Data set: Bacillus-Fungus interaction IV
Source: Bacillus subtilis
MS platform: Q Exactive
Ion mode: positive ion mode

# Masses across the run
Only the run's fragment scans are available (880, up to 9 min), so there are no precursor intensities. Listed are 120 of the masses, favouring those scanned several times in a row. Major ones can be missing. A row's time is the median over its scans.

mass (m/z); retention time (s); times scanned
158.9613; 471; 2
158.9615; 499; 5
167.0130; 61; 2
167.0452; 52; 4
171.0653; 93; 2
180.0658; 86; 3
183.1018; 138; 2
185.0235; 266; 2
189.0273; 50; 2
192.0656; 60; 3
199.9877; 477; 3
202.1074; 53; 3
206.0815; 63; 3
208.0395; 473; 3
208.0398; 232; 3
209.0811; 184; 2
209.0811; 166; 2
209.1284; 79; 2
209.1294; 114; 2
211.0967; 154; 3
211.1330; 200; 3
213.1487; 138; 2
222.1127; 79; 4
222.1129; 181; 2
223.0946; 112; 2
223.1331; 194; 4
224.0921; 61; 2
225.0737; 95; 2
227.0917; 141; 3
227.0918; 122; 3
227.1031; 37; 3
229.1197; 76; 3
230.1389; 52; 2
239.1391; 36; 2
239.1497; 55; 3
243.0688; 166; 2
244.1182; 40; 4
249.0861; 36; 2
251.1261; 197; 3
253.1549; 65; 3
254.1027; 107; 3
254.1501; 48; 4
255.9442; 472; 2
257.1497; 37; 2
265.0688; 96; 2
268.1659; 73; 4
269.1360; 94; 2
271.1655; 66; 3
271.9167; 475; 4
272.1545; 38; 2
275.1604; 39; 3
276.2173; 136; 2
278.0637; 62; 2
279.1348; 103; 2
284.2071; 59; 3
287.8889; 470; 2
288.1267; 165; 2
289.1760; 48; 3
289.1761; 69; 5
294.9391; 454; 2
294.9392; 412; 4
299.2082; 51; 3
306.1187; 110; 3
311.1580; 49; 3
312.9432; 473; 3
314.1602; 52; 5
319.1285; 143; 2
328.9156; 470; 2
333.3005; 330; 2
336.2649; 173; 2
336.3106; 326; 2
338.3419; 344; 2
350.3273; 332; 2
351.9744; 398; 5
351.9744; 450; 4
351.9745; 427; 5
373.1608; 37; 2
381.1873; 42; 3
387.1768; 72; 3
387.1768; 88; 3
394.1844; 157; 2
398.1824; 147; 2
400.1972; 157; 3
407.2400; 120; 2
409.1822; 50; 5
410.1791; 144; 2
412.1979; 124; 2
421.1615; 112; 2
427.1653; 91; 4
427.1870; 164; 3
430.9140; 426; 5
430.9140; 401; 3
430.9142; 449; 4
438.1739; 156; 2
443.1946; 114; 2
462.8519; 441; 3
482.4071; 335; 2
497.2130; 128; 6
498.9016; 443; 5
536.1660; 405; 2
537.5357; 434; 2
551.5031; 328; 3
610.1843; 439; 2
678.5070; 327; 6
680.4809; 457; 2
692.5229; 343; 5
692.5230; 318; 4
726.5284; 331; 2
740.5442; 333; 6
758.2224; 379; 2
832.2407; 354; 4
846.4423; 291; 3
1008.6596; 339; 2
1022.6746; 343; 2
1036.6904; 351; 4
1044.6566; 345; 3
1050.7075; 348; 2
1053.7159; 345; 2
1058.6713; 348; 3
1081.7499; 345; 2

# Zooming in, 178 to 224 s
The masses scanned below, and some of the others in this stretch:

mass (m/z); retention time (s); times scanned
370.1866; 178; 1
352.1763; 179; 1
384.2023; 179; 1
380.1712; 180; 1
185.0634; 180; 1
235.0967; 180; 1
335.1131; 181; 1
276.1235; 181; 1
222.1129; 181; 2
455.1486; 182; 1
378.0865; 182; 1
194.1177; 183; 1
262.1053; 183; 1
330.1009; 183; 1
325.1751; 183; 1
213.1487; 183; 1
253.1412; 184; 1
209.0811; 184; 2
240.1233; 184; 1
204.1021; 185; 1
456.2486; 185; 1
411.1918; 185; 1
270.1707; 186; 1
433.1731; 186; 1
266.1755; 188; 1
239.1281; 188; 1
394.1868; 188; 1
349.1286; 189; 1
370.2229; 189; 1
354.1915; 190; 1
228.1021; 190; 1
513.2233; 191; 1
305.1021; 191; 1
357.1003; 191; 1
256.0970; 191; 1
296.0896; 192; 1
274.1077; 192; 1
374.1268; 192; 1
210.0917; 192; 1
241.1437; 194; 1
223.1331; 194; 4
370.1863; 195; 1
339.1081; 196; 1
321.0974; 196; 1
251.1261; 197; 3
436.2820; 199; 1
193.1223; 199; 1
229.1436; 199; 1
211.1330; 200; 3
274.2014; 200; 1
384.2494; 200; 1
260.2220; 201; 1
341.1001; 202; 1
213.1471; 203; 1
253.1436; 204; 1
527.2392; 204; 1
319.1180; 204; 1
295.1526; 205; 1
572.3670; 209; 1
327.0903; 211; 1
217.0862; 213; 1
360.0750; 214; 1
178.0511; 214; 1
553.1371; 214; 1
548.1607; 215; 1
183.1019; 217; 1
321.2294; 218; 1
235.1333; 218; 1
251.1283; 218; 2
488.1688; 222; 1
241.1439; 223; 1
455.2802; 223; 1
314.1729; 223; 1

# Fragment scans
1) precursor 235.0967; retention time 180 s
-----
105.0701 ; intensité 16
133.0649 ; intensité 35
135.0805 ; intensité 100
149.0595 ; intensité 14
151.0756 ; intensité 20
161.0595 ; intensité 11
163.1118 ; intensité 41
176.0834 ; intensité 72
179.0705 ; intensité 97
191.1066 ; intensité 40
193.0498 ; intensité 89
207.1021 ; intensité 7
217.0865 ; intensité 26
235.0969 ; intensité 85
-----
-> Ion formula C13H15O4+; adduct and structure open. (p = 1.00)

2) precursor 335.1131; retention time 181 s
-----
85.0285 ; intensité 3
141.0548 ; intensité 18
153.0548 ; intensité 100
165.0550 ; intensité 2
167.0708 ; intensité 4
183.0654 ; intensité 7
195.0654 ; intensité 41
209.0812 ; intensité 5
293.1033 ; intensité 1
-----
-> Ion C17H19O7+, likely [M+H]+ of C17H18O7; structure open. (p = 0.98)

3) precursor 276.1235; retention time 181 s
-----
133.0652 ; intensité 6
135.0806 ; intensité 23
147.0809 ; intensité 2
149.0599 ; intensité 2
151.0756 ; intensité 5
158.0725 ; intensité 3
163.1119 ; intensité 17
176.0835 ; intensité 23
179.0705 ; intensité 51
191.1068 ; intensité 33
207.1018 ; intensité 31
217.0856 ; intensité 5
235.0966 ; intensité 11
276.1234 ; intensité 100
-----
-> Ion formula C15H18NO4+; adduct and structure open. (p = 0.97)

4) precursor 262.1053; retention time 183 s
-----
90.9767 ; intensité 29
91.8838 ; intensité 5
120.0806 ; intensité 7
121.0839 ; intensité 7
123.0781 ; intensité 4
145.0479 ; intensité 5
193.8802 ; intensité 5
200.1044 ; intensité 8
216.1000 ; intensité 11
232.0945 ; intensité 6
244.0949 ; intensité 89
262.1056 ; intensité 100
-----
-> Ion C12H17NNaO4+, likely [M+Na]+ of C12H17NO4; structure open. (p = 0.97).
Candidates for C12H17NO4 [M+Na]+, with the chance of each: 1-(5-carboxypentyl)pyrraline, O=Cc1ccc(CO)n1CCCCCC(=O)O (0.05); CC(NC(Cc1ccccc1)C(=O)O)C(O)O (0.05); none of these (0.90)

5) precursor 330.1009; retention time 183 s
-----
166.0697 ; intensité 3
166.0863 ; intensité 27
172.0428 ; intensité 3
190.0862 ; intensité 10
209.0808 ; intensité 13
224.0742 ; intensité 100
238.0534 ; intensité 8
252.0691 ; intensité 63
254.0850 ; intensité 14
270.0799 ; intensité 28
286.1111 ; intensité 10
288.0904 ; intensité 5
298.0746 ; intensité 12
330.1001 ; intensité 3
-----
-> Ion C14H20NO6S+, likely [M+H]+ of C14H19NO6S; structure open. (p = 0.93)

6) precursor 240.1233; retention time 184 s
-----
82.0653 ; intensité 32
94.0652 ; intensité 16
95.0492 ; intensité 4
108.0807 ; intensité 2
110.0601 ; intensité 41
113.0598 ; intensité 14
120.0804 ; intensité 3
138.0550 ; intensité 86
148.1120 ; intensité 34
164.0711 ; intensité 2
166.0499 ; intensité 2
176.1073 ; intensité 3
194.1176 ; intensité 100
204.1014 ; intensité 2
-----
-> Comes out with scan 4, and together they fit one molecule, C12H17NO4, as [M+Na]+ there and [M+H]+ here. The ion is then C12H18NO4+.

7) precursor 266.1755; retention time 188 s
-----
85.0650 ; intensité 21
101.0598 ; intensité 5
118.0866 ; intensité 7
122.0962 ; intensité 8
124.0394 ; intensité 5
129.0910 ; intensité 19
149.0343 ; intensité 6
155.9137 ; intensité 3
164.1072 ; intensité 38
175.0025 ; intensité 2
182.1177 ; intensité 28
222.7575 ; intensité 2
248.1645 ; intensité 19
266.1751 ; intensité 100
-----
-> Ion formula C15H24NO3+; adduct and structure open. (p = 0.99)

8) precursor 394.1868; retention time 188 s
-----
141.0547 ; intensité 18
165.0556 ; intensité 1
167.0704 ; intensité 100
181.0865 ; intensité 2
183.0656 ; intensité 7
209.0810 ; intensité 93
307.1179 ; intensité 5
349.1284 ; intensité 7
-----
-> Ion formula probably C20H28NO7+. (p = 0.78)

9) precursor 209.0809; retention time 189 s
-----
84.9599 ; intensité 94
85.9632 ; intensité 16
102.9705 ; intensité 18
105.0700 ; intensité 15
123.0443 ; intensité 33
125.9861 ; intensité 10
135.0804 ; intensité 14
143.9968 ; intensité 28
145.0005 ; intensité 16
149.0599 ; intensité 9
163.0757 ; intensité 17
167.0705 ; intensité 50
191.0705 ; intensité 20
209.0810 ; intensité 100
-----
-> Neutral losses: H2O to 191.0705, C2H2O to 167.0705, CH2O2 to 163.0757, C2H2O3 to 135.0804. Ion formula C11H13O4+; adduct and structure open.

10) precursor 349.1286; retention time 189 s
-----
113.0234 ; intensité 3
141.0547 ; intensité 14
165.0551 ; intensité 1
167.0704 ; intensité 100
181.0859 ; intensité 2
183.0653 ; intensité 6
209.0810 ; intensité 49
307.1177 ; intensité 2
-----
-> Ion formula C18H21O7+; adduct and structure open. (p = 1.00)

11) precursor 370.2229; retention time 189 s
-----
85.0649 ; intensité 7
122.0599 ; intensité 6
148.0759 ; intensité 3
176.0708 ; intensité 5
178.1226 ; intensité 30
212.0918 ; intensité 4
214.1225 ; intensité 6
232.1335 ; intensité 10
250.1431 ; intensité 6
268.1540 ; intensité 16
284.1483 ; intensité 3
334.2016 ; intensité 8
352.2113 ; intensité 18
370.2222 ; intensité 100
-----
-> Ion formula probably C19H32NO6+. (p = 0.81)

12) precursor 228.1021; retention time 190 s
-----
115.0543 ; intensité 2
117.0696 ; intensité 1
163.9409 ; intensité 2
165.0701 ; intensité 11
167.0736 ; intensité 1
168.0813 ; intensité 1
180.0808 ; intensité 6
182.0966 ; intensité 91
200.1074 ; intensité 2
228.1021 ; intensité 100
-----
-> Ion formula C14H14NO2+; adduct and structure open. (p = 1.00)

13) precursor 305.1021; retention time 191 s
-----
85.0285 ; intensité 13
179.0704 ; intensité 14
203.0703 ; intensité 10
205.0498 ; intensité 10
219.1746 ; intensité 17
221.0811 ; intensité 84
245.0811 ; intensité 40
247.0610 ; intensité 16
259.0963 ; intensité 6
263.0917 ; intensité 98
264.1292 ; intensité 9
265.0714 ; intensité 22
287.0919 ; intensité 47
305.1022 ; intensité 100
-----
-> Ion C16H17O6+, likely [M+H]+ of C16H16O6; structure open. (p = 0.97)

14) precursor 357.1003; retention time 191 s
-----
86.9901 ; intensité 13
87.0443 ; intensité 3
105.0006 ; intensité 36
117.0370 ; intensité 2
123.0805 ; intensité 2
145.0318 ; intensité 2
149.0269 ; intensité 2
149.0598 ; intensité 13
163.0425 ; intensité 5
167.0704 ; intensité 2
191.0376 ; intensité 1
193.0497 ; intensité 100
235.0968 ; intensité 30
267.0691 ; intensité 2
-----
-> Ion C16H21O7S+, likely [M+H]+ of C16H20O7S; structure open. (p = 0.97).
Candidates for C16H20O7S [M+H]+, with the chance of each: COc1cc(C(=O)O)cc(C)c1C(=O)CC(C)SCC(O)C(=O)O (in silico) (0.16); COc1cc(O)c(CCSCC(O)C(=O)O)c2c1C(=O)CC(C)O2 (0.04); none of these (0.80)

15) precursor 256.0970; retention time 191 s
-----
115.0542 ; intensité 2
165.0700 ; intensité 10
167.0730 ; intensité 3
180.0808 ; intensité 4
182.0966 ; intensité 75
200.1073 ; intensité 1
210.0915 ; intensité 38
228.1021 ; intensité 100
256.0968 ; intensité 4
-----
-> Ion C15H14NO3+, likely [M+H]+ of C15H13NO3; structure open. (p = 0.80).
Candidates for C15H13NO3 [M+H]+, with the chance of each: O=Cc1ccc2n1C(Cc1ccccc1)C(=O)OC2 (0.31); none of these (0.69)

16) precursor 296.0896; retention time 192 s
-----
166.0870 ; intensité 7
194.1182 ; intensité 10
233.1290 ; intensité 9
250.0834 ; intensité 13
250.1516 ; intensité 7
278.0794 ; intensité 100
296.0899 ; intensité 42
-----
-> Ion formula C15H15NNaO4+; adduct and structure open. Another ion of the same compound would help confirm this. (p = 0.97)

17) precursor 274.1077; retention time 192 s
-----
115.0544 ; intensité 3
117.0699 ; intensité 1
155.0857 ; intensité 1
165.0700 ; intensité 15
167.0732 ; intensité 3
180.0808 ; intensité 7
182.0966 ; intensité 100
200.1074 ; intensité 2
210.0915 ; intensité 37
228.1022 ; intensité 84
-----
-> Ion C15H16NO4+, likely [M+H]+ of C15H15NO4; structure open. (p = 0.97)

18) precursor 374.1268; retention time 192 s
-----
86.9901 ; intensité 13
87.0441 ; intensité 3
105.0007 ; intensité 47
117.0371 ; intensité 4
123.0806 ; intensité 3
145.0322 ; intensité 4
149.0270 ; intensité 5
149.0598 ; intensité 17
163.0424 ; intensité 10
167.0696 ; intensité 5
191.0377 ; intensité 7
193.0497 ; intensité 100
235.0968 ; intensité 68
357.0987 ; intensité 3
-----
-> Elutes with scan 14, and together they fit one molecule, C16H20O7S, as [M+H]+ there and [M+NH4]+ here. The ion is then C16H24NO7S+.

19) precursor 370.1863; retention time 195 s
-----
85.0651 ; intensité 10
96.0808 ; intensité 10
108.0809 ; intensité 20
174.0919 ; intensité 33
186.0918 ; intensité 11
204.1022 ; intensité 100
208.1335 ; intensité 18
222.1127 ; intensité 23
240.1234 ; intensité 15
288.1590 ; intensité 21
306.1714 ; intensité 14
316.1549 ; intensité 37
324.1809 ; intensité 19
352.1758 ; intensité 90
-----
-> Ion C18H28NO7+, likely [M+H]+ of C18H27NO7; structure open. (p = 0.89)

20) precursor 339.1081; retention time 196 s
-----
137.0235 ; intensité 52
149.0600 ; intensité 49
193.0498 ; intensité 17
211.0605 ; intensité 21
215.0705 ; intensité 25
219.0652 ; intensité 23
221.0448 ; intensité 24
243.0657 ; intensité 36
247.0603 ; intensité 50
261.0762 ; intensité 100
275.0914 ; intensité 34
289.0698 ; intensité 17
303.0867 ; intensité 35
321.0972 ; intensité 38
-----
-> Ion formula C16H19O8+; adduct and structure open. (p = 1.00)

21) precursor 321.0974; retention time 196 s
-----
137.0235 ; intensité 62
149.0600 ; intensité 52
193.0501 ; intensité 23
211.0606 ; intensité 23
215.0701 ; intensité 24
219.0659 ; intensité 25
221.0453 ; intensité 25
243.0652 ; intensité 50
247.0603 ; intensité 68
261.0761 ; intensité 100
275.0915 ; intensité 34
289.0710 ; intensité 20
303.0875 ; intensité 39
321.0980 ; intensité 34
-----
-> Ion formula C16H17O7+; adduct and structure open. (p = 1.00)

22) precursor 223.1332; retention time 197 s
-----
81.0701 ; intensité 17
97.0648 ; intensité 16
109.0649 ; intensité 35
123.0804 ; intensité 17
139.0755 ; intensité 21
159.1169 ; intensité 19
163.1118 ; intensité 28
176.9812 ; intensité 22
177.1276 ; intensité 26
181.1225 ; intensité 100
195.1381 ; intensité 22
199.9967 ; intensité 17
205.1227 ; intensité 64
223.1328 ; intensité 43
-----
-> Ion formula C13H19O3+; adduct and structure open. (p = 1.00)

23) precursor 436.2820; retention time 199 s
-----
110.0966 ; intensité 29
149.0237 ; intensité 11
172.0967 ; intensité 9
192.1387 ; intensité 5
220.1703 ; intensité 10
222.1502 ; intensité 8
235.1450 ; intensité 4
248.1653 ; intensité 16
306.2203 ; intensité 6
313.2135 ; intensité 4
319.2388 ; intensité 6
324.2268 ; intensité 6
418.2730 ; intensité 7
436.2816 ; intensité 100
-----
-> Fragments with one fitting formula: 110.0966 C7H12N+.

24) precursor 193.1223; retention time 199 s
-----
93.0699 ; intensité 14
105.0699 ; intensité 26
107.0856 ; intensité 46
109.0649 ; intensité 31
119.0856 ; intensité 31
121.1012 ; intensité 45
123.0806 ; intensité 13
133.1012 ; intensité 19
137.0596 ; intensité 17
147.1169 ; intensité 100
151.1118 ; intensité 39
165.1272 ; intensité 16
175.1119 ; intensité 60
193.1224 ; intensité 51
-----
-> Ion formula C12H17O2+; adduct and structure open. (p = 1.00)

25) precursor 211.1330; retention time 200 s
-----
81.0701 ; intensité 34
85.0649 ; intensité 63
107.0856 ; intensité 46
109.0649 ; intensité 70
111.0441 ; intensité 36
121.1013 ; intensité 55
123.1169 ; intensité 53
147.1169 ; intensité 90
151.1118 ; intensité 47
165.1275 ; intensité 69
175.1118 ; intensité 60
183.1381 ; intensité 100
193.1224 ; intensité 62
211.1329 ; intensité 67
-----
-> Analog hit: 2-(6-hydroxy-6-methyloctyl)-2H-furan-5-one | CCC(C)(O)CCCCCC1C=CC(=O)O1 | [M+H-H2O]+ | delta +1.9793 | +O -CH2. That gives C12H19O3+. The formula is firmer than the structure.

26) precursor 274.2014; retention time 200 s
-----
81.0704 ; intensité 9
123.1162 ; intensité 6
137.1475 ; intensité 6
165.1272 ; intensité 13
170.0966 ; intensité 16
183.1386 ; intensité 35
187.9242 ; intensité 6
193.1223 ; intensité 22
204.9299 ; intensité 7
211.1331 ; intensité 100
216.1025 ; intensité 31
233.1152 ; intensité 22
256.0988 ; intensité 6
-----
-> Ion C14H28NO4+, likely [M+NH4]+ of C14H24O4; structure open. (p = 0.96)

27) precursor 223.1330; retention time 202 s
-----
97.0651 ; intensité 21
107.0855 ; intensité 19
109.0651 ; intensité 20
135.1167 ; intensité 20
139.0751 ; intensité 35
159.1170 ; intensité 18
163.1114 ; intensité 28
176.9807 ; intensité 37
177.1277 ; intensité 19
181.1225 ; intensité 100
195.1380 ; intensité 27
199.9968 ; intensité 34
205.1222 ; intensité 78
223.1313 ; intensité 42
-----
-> Ion formula C13H19O3+; adduct and structure open. (p = 1.00)

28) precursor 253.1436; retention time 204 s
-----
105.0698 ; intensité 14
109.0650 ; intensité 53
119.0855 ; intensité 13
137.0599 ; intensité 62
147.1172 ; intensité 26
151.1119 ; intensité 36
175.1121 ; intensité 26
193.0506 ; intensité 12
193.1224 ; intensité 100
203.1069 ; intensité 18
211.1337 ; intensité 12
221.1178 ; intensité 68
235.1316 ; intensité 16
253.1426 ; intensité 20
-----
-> Ion formula C14H21O4+; adduct and structure open. (p = 1.00)

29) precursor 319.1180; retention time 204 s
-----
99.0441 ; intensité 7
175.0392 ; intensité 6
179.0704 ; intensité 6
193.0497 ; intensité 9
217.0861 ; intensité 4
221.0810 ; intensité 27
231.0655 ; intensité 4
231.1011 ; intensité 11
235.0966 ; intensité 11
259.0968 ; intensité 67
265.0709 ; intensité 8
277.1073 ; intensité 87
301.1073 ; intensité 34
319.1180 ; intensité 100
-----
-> Ion C17H19O6+, likely [M+H]+ of C17H18O6; structure open. (p = 0.94)

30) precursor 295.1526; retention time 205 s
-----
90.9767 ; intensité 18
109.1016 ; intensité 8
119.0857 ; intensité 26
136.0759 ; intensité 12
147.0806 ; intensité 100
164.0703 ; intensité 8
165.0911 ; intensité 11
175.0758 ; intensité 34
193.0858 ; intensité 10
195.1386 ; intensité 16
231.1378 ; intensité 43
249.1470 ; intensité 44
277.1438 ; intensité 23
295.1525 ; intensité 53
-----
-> Neutral losses: CH2O2 to 249.1470. Fragments with one fitting formula: 136.0759 C8H10NO+, 119.0857 C9H11+, 109.1016 C8H13+.

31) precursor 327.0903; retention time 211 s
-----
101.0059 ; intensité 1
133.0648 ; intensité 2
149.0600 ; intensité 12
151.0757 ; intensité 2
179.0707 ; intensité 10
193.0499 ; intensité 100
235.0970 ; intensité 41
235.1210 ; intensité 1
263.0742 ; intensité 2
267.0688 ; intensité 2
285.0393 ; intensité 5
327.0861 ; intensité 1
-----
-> Ion C15H19O6S+, likely [M+H]+ of C15H18O6S; structure open. (p = 0.96)

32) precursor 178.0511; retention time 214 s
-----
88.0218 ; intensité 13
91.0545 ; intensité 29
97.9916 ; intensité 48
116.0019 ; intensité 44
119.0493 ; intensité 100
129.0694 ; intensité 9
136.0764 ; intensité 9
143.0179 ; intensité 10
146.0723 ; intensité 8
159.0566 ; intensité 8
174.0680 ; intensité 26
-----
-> Fragments with one fitting formula: 91.0545 C7H7+. Possible markers: 91.0545 (benzyl or tropylium).

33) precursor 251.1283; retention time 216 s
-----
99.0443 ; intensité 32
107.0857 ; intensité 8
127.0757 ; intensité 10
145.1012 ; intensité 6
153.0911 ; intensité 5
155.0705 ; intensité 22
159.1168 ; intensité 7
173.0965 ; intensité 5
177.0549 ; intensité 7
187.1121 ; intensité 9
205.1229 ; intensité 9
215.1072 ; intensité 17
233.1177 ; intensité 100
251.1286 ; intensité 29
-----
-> Level 3: C14H18O4 | [M+H]+ | Hydroxy-spiciferinone or isomer | CCC1(C)C(=O)C=C2C(C)=C(C)OCC2(O)C1=O

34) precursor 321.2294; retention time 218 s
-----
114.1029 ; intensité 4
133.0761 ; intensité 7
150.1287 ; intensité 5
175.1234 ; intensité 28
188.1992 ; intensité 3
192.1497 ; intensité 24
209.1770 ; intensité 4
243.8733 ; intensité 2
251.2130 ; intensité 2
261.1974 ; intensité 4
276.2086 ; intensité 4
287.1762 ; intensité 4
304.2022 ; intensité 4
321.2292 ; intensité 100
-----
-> Neutral losses: NH3 to 304.2022, CH3NO to 276.2086. Fragments with one fitting formula: 133.0761 C8H9N2+, 114.1029 C5H12N3+. Ranked ion formulas (unconfirmed): C17H29N4O2+, score 0.71. Top candidate: [M+H]+ of C17H28N4O2.

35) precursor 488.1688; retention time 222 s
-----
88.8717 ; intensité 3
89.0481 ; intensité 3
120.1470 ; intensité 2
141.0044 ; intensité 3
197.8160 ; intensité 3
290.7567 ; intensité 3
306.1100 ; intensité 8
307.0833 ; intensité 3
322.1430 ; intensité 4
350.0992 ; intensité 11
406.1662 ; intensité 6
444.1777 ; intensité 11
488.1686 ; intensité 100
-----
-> Ion formula probably C26H27NNaO7+. Another ion of the same compound would help confirm this. (p = 0.89)

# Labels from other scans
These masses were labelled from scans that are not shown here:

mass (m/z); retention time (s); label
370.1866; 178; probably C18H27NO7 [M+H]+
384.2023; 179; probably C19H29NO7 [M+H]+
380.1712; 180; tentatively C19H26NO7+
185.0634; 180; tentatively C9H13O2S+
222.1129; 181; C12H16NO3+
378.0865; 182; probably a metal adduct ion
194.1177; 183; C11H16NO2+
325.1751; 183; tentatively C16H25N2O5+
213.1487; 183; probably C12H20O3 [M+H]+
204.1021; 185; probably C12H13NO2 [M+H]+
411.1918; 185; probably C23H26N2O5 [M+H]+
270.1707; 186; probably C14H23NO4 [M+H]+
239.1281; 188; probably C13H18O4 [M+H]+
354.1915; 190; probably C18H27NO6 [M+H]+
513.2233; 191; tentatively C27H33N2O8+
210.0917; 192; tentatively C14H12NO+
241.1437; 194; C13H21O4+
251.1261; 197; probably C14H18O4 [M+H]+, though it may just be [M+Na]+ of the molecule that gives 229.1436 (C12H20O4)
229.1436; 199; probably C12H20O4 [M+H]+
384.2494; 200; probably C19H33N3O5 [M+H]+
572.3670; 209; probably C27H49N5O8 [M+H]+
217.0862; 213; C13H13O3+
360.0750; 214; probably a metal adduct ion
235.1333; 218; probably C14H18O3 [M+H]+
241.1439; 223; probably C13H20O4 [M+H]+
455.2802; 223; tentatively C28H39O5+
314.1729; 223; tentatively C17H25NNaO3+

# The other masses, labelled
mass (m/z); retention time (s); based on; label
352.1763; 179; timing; probably [M+H-H2O]+ of the molecule that gives 370.1866 (C18H27NO7)
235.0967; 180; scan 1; C13H15O4+
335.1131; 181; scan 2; probably C17H18O7 [M+H]+
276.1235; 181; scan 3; C15H18NO4+
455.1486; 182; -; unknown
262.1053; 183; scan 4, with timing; probably [M+Na]+ of the molecule that gives 240.1233 (C12H17NO4)
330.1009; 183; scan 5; probably C14H19NO6S [M+H]+
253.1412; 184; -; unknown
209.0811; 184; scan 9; probably C11H13O4+
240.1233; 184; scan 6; probably C12H17NO4 [M+H]+
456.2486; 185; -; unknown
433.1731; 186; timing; probably [M+Na]+ of the molecule that gives 411.1918 (C23H26N2O5)
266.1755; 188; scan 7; C15H24NO3+
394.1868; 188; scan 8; tentatively C20H28NO7+
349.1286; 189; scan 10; C18H21O7+
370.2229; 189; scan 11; tentatively C19H32NO6+
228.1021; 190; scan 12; C14H14NO2+
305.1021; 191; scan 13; probably C16H16O6 [M+H]+
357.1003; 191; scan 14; probably C16H20O7S [M+H]+
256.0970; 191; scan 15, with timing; probably [M+H-H2O]+ of the molecule that gives 274.1077 (C15H15NO4)
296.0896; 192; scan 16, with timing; probably [M+Na]+ of the molecule that gives 274.1077 (C15H15NO4)
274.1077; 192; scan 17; probably C15H15NO4 [M+H]+
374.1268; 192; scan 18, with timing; probably [M+NH4]+ of the molecule that gives 357.1003 (C16H20O7S)
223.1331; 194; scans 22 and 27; C13H19O3+
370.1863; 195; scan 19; probably C18H27NO7 [M+H]+
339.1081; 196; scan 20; C16H19O8+
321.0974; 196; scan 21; C16H17O7+
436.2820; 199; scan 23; unknown
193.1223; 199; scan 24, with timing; probably [M+H-2H2O]+ of the molecule that gives 229.1436 (C12H20O4)
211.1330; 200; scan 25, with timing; probably [M+H-H2O]+ of the molecule that gives 229.1436 (C12H20O4)
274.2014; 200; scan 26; probably C14H24O4 [M+NH4]+
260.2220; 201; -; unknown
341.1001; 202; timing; probably [M+Na]+ of the molecule that gives 319.1180 (C17H18O6)
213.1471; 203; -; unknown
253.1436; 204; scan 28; C14H21O4+
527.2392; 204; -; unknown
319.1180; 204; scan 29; probably C17H18O6 [M+H]+
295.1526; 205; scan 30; unknown
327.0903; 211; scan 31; probably C15H18O6S [M+H]+
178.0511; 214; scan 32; unknown
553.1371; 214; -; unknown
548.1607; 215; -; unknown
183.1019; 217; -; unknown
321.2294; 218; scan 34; unknown
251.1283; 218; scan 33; tentatively Hydroxy-spiciferinone or an isomer, C14H18O4 [M+H]+
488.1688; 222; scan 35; tentatively C26H27NNaO7+

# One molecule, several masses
- At 178 s, 2 masses probably come from one molecule, C18H27NO7: 370.1866 [M+H]+ and 352.1763 [M+H-H2O]+.
- At 184 s, 2 masses probably come from one molecule, C12H17NO4: 240.1233 [M+H]+ and 262.1053 [M+Na]+.
- At 185 s, 2 masses probably come from one molecule, C23H26N2O5: 411.1918 [M+H]+ and 433.1731 [M+Na]+.
- At 191 s, 2 masses probably come from one molecule, C16H20O7S: 357.1003 [M+H]+ and 374.1268 [M+NH4]+.
- At 192 s, 3 masses probably come from one molecule, C15H15NO4: 274.1077 [M+H]+, 296.0896 [M+Na]+ and 256.0970 [M+H-H2O]+.
- At 199 s, 3 masses probably come from one molecule, C12H20O4: 229.1436 [M+H]+, 211.1330 [M+H-H2O]+ and 193.1223 [M+H-2H2O]+.
- At 204 s, 2 masses probably come from one molecule, C17H18O6: 319.1180 [M+H]+ and 341.1001 [M+Na]+.